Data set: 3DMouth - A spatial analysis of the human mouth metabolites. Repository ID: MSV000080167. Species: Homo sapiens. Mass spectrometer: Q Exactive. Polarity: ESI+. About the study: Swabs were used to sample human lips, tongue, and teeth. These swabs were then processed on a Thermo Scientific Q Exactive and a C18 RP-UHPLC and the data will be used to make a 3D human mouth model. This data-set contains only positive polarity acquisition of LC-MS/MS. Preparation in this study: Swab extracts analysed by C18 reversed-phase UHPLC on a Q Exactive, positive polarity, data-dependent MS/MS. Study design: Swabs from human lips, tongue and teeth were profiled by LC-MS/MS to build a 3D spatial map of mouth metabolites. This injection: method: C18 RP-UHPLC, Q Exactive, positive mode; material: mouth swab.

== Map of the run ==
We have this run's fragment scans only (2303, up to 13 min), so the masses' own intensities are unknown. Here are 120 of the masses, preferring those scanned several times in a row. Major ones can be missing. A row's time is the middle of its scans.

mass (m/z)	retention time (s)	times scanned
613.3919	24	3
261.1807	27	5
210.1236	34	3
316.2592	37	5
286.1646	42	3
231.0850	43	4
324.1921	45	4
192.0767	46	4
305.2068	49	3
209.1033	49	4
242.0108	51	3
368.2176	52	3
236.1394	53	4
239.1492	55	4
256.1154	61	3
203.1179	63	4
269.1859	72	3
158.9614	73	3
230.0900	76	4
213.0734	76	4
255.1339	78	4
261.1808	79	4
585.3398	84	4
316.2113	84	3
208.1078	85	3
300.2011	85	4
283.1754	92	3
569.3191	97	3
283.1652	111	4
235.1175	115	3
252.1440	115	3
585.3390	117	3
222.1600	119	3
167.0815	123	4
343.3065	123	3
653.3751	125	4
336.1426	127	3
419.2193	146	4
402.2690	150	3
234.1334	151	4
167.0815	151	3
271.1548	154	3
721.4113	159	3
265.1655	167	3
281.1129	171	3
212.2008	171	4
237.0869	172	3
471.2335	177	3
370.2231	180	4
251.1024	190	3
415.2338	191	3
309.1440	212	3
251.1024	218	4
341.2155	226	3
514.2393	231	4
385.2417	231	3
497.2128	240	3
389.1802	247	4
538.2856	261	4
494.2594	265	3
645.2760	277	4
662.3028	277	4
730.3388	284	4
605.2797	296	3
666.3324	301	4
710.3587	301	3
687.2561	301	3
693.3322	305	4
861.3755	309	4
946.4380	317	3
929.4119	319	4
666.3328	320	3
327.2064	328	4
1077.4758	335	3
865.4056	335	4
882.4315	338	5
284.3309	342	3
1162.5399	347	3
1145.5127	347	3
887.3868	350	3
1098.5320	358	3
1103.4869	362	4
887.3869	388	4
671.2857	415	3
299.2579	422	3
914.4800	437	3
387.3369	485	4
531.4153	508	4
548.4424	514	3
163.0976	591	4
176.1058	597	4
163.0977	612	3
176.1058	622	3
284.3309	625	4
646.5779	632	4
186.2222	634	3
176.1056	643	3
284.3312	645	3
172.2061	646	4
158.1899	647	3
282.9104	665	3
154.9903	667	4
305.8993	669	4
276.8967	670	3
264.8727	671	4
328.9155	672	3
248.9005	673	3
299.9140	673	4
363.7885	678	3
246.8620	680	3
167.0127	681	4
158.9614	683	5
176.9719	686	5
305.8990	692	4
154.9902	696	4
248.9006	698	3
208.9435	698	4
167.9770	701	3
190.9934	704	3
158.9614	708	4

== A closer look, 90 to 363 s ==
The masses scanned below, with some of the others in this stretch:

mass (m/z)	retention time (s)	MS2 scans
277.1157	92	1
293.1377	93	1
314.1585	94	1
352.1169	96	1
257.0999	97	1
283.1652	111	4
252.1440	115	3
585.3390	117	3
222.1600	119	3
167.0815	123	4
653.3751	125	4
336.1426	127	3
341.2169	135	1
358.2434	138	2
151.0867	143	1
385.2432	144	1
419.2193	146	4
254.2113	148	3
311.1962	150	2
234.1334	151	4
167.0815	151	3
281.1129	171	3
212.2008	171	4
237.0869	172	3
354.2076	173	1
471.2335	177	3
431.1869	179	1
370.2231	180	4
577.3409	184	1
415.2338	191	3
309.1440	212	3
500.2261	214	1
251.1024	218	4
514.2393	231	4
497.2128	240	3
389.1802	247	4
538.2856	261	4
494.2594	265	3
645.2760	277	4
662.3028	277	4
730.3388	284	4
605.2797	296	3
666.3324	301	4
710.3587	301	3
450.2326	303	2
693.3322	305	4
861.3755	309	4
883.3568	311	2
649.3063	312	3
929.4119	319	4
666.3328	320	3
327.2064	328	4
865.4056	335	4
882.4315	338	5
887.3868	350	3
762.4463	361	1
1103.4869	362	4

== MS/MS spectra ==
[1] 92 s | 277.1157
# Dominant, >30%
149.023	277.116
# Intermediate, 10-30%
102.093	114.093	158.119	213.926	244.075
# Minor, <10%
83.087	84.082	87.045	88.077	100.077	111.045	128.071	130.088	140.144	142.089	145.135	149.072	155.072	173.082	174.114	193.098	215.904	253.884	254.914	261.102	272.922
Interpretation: Tentatively Cc1ccc(NC(=O)OCCOCCO)cc1N or a related isomer (C12H18N2O4, [M+Na]+). Another ion of the same compound would help confirm this.
Fragment ions:
- m/z 277.116 precursor
- m/z 193.098 C10H13N2O2+ loss of C2H5NaO2
- m/z 174.114 C8H16NO3+ loss of C4H2NNaO
- m/z 173.082 C8H13O4+ loss of C4H5N2Na
- m/z 149.072 C8H9N2O+ loss of C4H9NaO3
- m/z 149.023 C8H5O3+
- m/z 140.144 C9H18N+ loss of C3NNaO4
- m/z 130.088 C6H12NO2+ loss of C6H6NNaO2
- m/z 128.071 C6H10NO2+ loss of C6H8NNaO2
- m/z 114.093 C6H12NO+ loss of C6H6NNaO3
- m/z 111.045 C6H7O2+ loss of C6H11N2NaO2
- m/z 102.093 C5H12NO+ loss of C7H6NNaO3
- m/z 100.077 C5H10NO+ loss of C7H8NNaO3
- m/z 88.077 C4H10NO+ loss of C8H8NNaO3
- m/z 87.045 C4H7O2+ loss of C8H11N2NaO2
- m/z 84.082 C5H10N+ loss of C7H8NNaO4
- m/z 83.087 C6H11+ loss of C6H7N2NaO4

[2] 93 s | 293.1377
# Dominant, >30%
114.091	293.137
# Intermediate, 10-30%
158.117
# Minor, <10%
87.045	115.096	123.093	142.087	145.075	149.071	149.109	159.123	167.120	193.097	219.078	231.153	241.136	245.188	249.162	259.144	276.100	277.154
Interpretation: C15H18N4NaO+; most likely C15H18N4O as [M+Na]+. No structure assigned. Another ion of the same compound would help confirm this.
Fragment ions:
- m/z 293.137 precursor
- m/z 149.071 C8H9N2O+ loss of C7H9N2Na
- m/z 123.093 C7H11N2+ loss of C8H7N2NaO
- m/z 114.091 C6H12NO+ loss of C9H6N3Na

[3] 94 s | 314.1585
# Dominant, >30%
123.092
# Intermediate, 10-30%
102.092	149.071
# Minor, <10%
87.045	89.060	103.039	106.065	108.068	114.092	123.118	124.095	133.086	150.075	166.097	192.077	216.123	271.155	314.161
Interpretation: Ion formula probably C15H24NO6+. The call may need more than this one scan. Some main peaks are unassigned, so the spectrum may be mixed.

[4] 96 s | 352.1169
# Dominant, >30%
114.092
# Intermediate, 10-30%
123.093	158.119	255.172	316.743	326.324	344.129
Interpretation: By mass alone: 158.119 C8H16NO2+, 123.093 C7H11N2+.

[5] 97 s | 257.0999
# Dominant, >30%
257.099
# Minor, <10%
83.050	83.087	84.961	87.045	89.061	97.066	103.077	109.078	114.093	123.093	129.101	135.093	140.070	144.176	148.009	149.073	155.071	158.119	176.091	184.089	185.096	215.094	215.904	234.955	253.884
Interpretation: By mass alone: 103.077 C5H11O2+, 97.066 C6H9O+, 89.061 C4H9O2+, 87.045 C4H7O2+, 83.087 C6H11+, 83.050 C5H7O+.

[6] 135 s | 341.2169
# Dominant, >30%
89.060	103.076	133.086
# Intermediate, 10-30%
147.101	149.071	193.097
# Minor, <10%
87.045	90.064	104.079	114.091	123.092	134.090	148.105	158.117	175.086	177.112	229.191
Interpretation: Tentatively COCCOCCOCCOCCOCCOCCOCCO or a related isomer (C15H32O8, [M+H]+). Class: Organooxygen compounds.
Fragment ions:
- m/z 177.112 C8H17O4+ loss of C7H16O4
- m/z 147.101 C7H15O3+ loss of C8H18O5
- m/z 133.086 C6H13O3+
- m/z 103.076 C5H11O2+
- m/z 89.060 C4H9O2+
- m/z 87.045 C4H7O2+
Ranked candidates for C15H32O8 [M+H]+:
- COCCOCCOCCOCCOCCOCCOCCO: 0.40
- something else: 0.60

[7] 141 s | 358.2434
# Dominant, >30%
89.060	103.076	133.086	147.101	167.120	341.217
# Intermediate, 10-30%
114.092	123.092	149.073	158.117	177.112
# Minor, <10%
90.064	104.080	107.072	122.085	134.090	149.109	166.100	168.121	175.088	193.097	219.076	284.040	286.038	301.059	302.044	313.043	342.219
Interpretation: Elutes with scan 6, and the two masses fit one molecule, C15H32O8, as [M+H]+ there and [M+NH4]+ here. That would make the ion C15H36NO8+.
Fragment ions:
- m/z 341.217 C15H33O8+ loss of NH3
- m/z 177.112 C8H17O4+
- m/z 158.117 C8H16NO2+
- m/z 147.101 C7H15O3+
- m/z 133.086 C6H13O3+
- m/z 103.076 C5H11O2+
- m/z 89.060 C4H9O2+

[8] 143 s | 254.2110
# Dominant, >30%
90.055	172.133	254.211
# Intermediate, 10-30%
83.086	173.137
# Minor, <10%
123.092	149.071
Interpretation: The ion is C15H28NO2+.
Fragment ions:
- m/z 254.211 precursor
- m/z 172.133 C9H18NO2+ loss of C6H10
- m/z 90.055 C3H8NO2+ loss of C12H20
- m/z 83.086 C6H11+ loss of C9H17NO2

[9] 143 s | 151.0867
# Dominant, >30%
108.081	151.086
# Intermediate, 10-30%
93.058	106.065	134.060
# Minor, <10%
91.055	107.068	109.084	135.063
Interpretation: The ion is C8H11N2O+.
Fragment ions:
- m/z 151.086 precursor
- m/z 134.060 C8H8NO+ loss of NH3
- m/z 108.081 C7H10N+ loss of HNCO
- m/z 106.065 C7H8N+ loss of CH3NO

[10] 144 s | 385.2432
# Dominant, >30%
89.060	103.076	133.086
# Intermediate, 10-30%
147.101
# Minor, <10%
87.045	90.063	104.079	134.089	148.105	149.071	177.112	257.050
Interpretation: The ion is C17H37O9+. Class: Organooxygen compounds.
Fragment ions:
- m/z 177.112 C8H17O4+
- m/z 147.101 C7H15O3+
- m/z 133.086 C6H13O3+
- m/z 103.076 C5H11O2+
- m/z 89.060 C4H9O2+
- m/z 87.045 C4H7O2+

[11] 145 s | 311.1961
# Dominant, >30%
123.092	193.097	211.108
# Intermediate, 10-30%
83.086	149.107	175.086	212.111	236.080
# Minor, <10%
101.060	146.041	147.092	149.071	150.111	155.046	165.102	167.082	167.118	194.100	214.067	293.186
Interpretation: Ion formula probably C16H27N2O4+.
Fragment ions:
- m/z 293.186 C16H25N2O3+ loss of H2O
- m/z 211.108 C10H15N2O3+ loss of C6H12O
- m/z 193.097 C10H13N2O2+ loss of C6H14O2
- m/z 167.082 C8H11N2O2+ loss of C8H16O2
- m/z 165.102 C9H13N2O+ loss of C7H14O3
- m/z 149.107 C9H13N2+ loss of C7H14O4
- m/z 149.071 C8H9N2O+ loss of C8H18O3
- m/z 123.092 C7H11N2+ loss of C9H16O4
- m/z 101.060 C5H9O2+
- m/z 83.086 C6H11+

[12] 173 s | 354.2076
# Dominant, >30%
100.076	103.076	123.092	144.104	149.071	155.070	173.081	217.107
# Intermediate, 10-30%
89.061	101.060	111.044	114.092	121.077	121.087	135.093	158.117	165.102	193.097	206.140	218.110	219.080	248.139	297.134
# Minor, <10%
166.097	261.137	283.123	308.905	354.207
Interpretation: By mass alone: 123.092 C7H11N2+, 89.061 C4H9O2+.

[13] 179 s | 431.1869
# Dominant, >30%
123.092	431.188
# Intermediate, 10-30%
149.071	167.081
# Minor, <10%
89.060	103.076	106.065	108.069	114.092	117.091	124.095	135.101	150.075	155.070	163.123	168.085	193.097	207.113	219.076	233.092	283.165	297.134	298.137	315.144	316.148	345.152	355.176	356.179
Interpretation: By mass alone: 123.092 C7H11N2+, 106.065 C7H8N+.

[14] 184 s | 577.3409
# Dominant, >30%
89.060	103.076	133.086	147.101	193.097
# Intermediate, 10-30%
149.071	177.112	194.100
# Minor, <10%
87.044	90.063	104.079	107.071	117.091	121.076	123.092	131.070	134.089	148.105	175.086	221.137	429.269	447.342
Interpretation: By mass alone: 89.060 C4H9O2+, 87.044 C4H7O2+.

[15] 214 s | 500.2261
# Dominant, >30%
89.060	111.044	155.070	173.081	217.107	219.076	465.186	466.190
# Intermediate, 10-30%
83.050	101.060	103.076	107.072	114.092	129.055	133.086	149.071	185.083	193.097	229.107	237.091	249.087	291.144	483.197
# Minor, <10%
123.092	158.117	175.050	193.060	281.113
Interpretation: Formula candidates: C22H34N3O10+, score 0.13. By mass alone: 123.092 C7H11N2+, 89.060 C4H9O2+.

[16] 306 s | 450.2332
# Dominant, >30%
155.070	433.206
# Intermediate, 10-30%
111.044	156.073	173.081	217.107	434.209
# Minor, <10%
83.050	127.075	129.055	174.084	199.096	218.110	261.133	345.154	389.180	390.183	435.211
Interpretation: [M+NH4]+ of C20H32O10, probably 1,4,7,14,17,20-hexaoxacyclohexacosane-8,13,21,26-tetrone, O=C1CCCCC(=O)OCCOCCOC(=O)CCCCC(=O)OCCOCCO1.
Fragment ions:
- m/z 433.206 C20H33O10+ loss of NH3
- m/z 389.180 C18H29O9+ loss of C2H7NO
- m/z 217.107 C10H17O5+
- m/z 173.081 C8H13O4+
- m/z 111.044 C6H7O2+
- m/z 83.050 C5H7O+
Ranked candidates for C20H32O10 [M+NH4]+:
- 1,4,7,14,17,20-hexaoxacyclohexacosane-8,13,21,26-tetrone, O=C1CCCCC(=O)OCCOCCOC(=O)CCCCC(=O)OCCOCCO1: 0.74
- something else: 0.26

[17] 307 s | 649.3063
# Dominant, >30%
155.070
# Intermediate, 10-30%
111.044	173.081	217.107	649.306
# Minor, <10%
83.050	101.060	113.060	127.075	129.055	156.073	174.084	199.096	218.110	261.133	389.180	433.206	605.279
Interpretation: Ion formula probably C30H49O15+.
Fragment ions:
- m/z 649.306 precursor
- m/z 217.107 C10H17O5+
- m/z 173.081 C8H13O4+
- m/z 127.075 C7H11O2+
- m/z 111.044 C6H7O2+
- m/z 83.050 C5H7O+
Ranked candidates for C30H48O15 [M+H]+:
- O=C1CCCCC(=O)OCCOCCOC(=O)CCCCC(=O)OCCOCCOC(=O)CCCCC(=O)OCCOCCO1 (in silico): 0.22
- something else: 0.78

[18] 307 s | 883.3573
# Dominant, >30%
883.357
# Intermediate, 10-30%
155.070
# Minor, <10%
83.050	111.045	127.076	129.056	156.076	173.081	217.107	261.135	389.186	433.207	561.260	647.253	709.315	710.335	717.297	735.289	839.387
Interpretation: By mass alone: 111.045 C6H7O2+, 83.050 C5H7O+.

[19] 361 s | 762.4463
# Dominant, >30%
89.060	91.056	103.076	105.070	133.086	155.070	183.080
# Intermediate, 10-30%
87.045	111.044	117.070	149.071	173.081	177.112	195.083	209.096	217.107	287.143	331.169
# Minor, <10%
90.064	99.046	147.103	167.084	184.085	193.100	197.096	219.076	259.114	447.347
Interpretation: By mass alone: 117.070 C9H9+, 105.070 C8H9+, 99.046 C5H7O2+, 91.056 C7H7+, 89.060 C4H9O2+, 87.045 C4H7O2+.

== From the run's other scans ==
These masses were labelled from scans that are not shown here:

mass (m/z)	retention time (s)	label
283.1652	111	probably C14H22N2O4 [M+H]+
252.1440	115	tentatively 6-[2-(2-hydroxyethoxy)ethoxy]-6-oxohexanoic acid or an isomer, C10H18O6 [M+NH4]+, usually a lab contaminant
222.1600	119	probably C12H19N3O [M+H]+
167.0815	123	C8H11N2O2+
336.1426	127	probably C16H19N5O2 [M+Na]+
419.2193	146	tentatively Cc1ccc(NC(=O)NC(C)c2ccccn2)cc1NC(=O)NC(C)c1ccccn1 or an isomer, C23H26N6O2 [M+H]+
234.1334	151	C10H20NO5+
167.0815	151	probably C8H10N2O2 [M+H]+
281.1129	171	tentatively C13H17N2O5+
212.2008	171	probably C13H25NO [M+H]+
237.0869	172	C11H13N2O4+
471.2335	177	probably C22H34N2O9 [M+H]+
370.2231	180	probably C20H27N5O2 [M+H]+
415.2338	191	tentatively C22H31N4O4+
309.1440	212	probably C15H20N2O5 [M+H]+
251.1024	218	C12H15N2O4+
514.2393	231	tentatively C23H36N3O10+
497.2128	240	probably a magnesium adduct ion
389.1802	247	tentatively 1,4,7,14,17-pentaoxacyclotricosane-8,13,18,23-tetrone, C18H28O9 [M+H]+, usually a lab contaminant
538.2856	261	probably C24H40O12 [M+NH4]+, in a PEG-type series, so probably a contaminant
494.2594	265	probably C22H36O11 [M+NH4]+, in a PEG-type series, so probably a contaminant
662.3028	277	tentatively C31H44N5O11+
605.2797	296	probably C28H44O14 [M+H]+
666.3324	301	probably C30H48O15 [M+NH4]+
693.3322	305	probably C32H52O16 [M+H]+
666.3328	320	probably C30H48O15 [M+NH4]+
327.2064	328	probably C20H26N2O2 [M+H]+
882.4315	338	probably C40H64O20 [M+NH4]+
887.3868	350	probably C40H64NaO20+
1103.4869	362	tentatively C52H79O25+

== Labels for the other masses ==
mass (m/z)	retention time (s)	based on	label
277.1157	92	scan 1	tentatively Cc1ccc(NC(=O)OCCOCCO)cc1N or an isomer, C12H18N2O4 [M+Na]+
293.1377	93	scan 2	probably C15H18N4O [M+Na]+
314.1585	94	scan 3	tentatively C15H24NO6+ (the spectrum may be mixed)
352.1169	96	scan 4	unassigned
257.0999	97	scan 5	unassigned
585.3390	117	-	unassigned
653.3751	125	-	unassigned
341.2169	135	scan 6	tentatively COCCOCCOCCOCCOCCOCCOCCO or an isomer, C15H32O8 [M+H]+, usually a lab contaminant
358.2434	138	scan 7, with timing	probably [M+NH4]+ of the molecule that gives 341.2169 (tentatively COCCOCCOCCOCCOCCOCCOCCO or an isomer), usually a lab contaminant
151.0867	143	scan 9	C8H11N2O+
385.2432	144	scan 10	C17H37O9+, in a PEG-type series, so probably a contaminant
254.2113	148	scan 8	C15H28NO2+
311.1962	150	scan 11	tentatively C16H27N2O4+
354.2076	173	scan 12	unassigned
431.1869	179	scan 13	unassigned
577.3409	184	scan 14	unassigned
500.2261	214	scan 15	unassigned
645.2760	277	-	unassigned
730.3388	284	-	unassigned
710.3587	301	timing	probably [M+NH4]+ of the molecule that gives 693.3322 (C32H52O16)
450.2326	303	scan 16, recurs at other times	likely 1,4,7,14,17,20-hexaoxacyclohexacosane-8,13,21,26-tetrone, C20H32O10 [M+NH4]+, usually a lab contaminant (perhaps background, or a peak's tail)
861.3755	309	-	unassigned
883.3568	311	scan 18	unassigned
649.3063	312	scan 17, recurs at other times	tentatively C30H49O15+ (perhaps background, or a peak's tail)
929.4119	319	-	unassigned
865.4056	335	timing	probably [M+H]+ of the molecule that gives 882.4315 (C40H64O20)
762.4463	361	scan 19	unassigned

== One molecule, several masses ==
- At 135 s, 2 masses probably come from one molecule, tentatively COCCOCCOCCOCCOCCOCCOCCO or an isomer (C15H32O8), usually a lab contaminant: 341.2169 [M+H]+ and 358.2434 [M+NH4]+.
- At 305 s, 2 masses probably come from one molecule, C32H52O16: 693.3322 [M+H]+ and 710.3587 [M+NH4]+.
- At 338 s, 2 masses probably come from one molecule, C40H64O20: 882.4315 [M+NH4]+ and 865.4056 [M+H]+.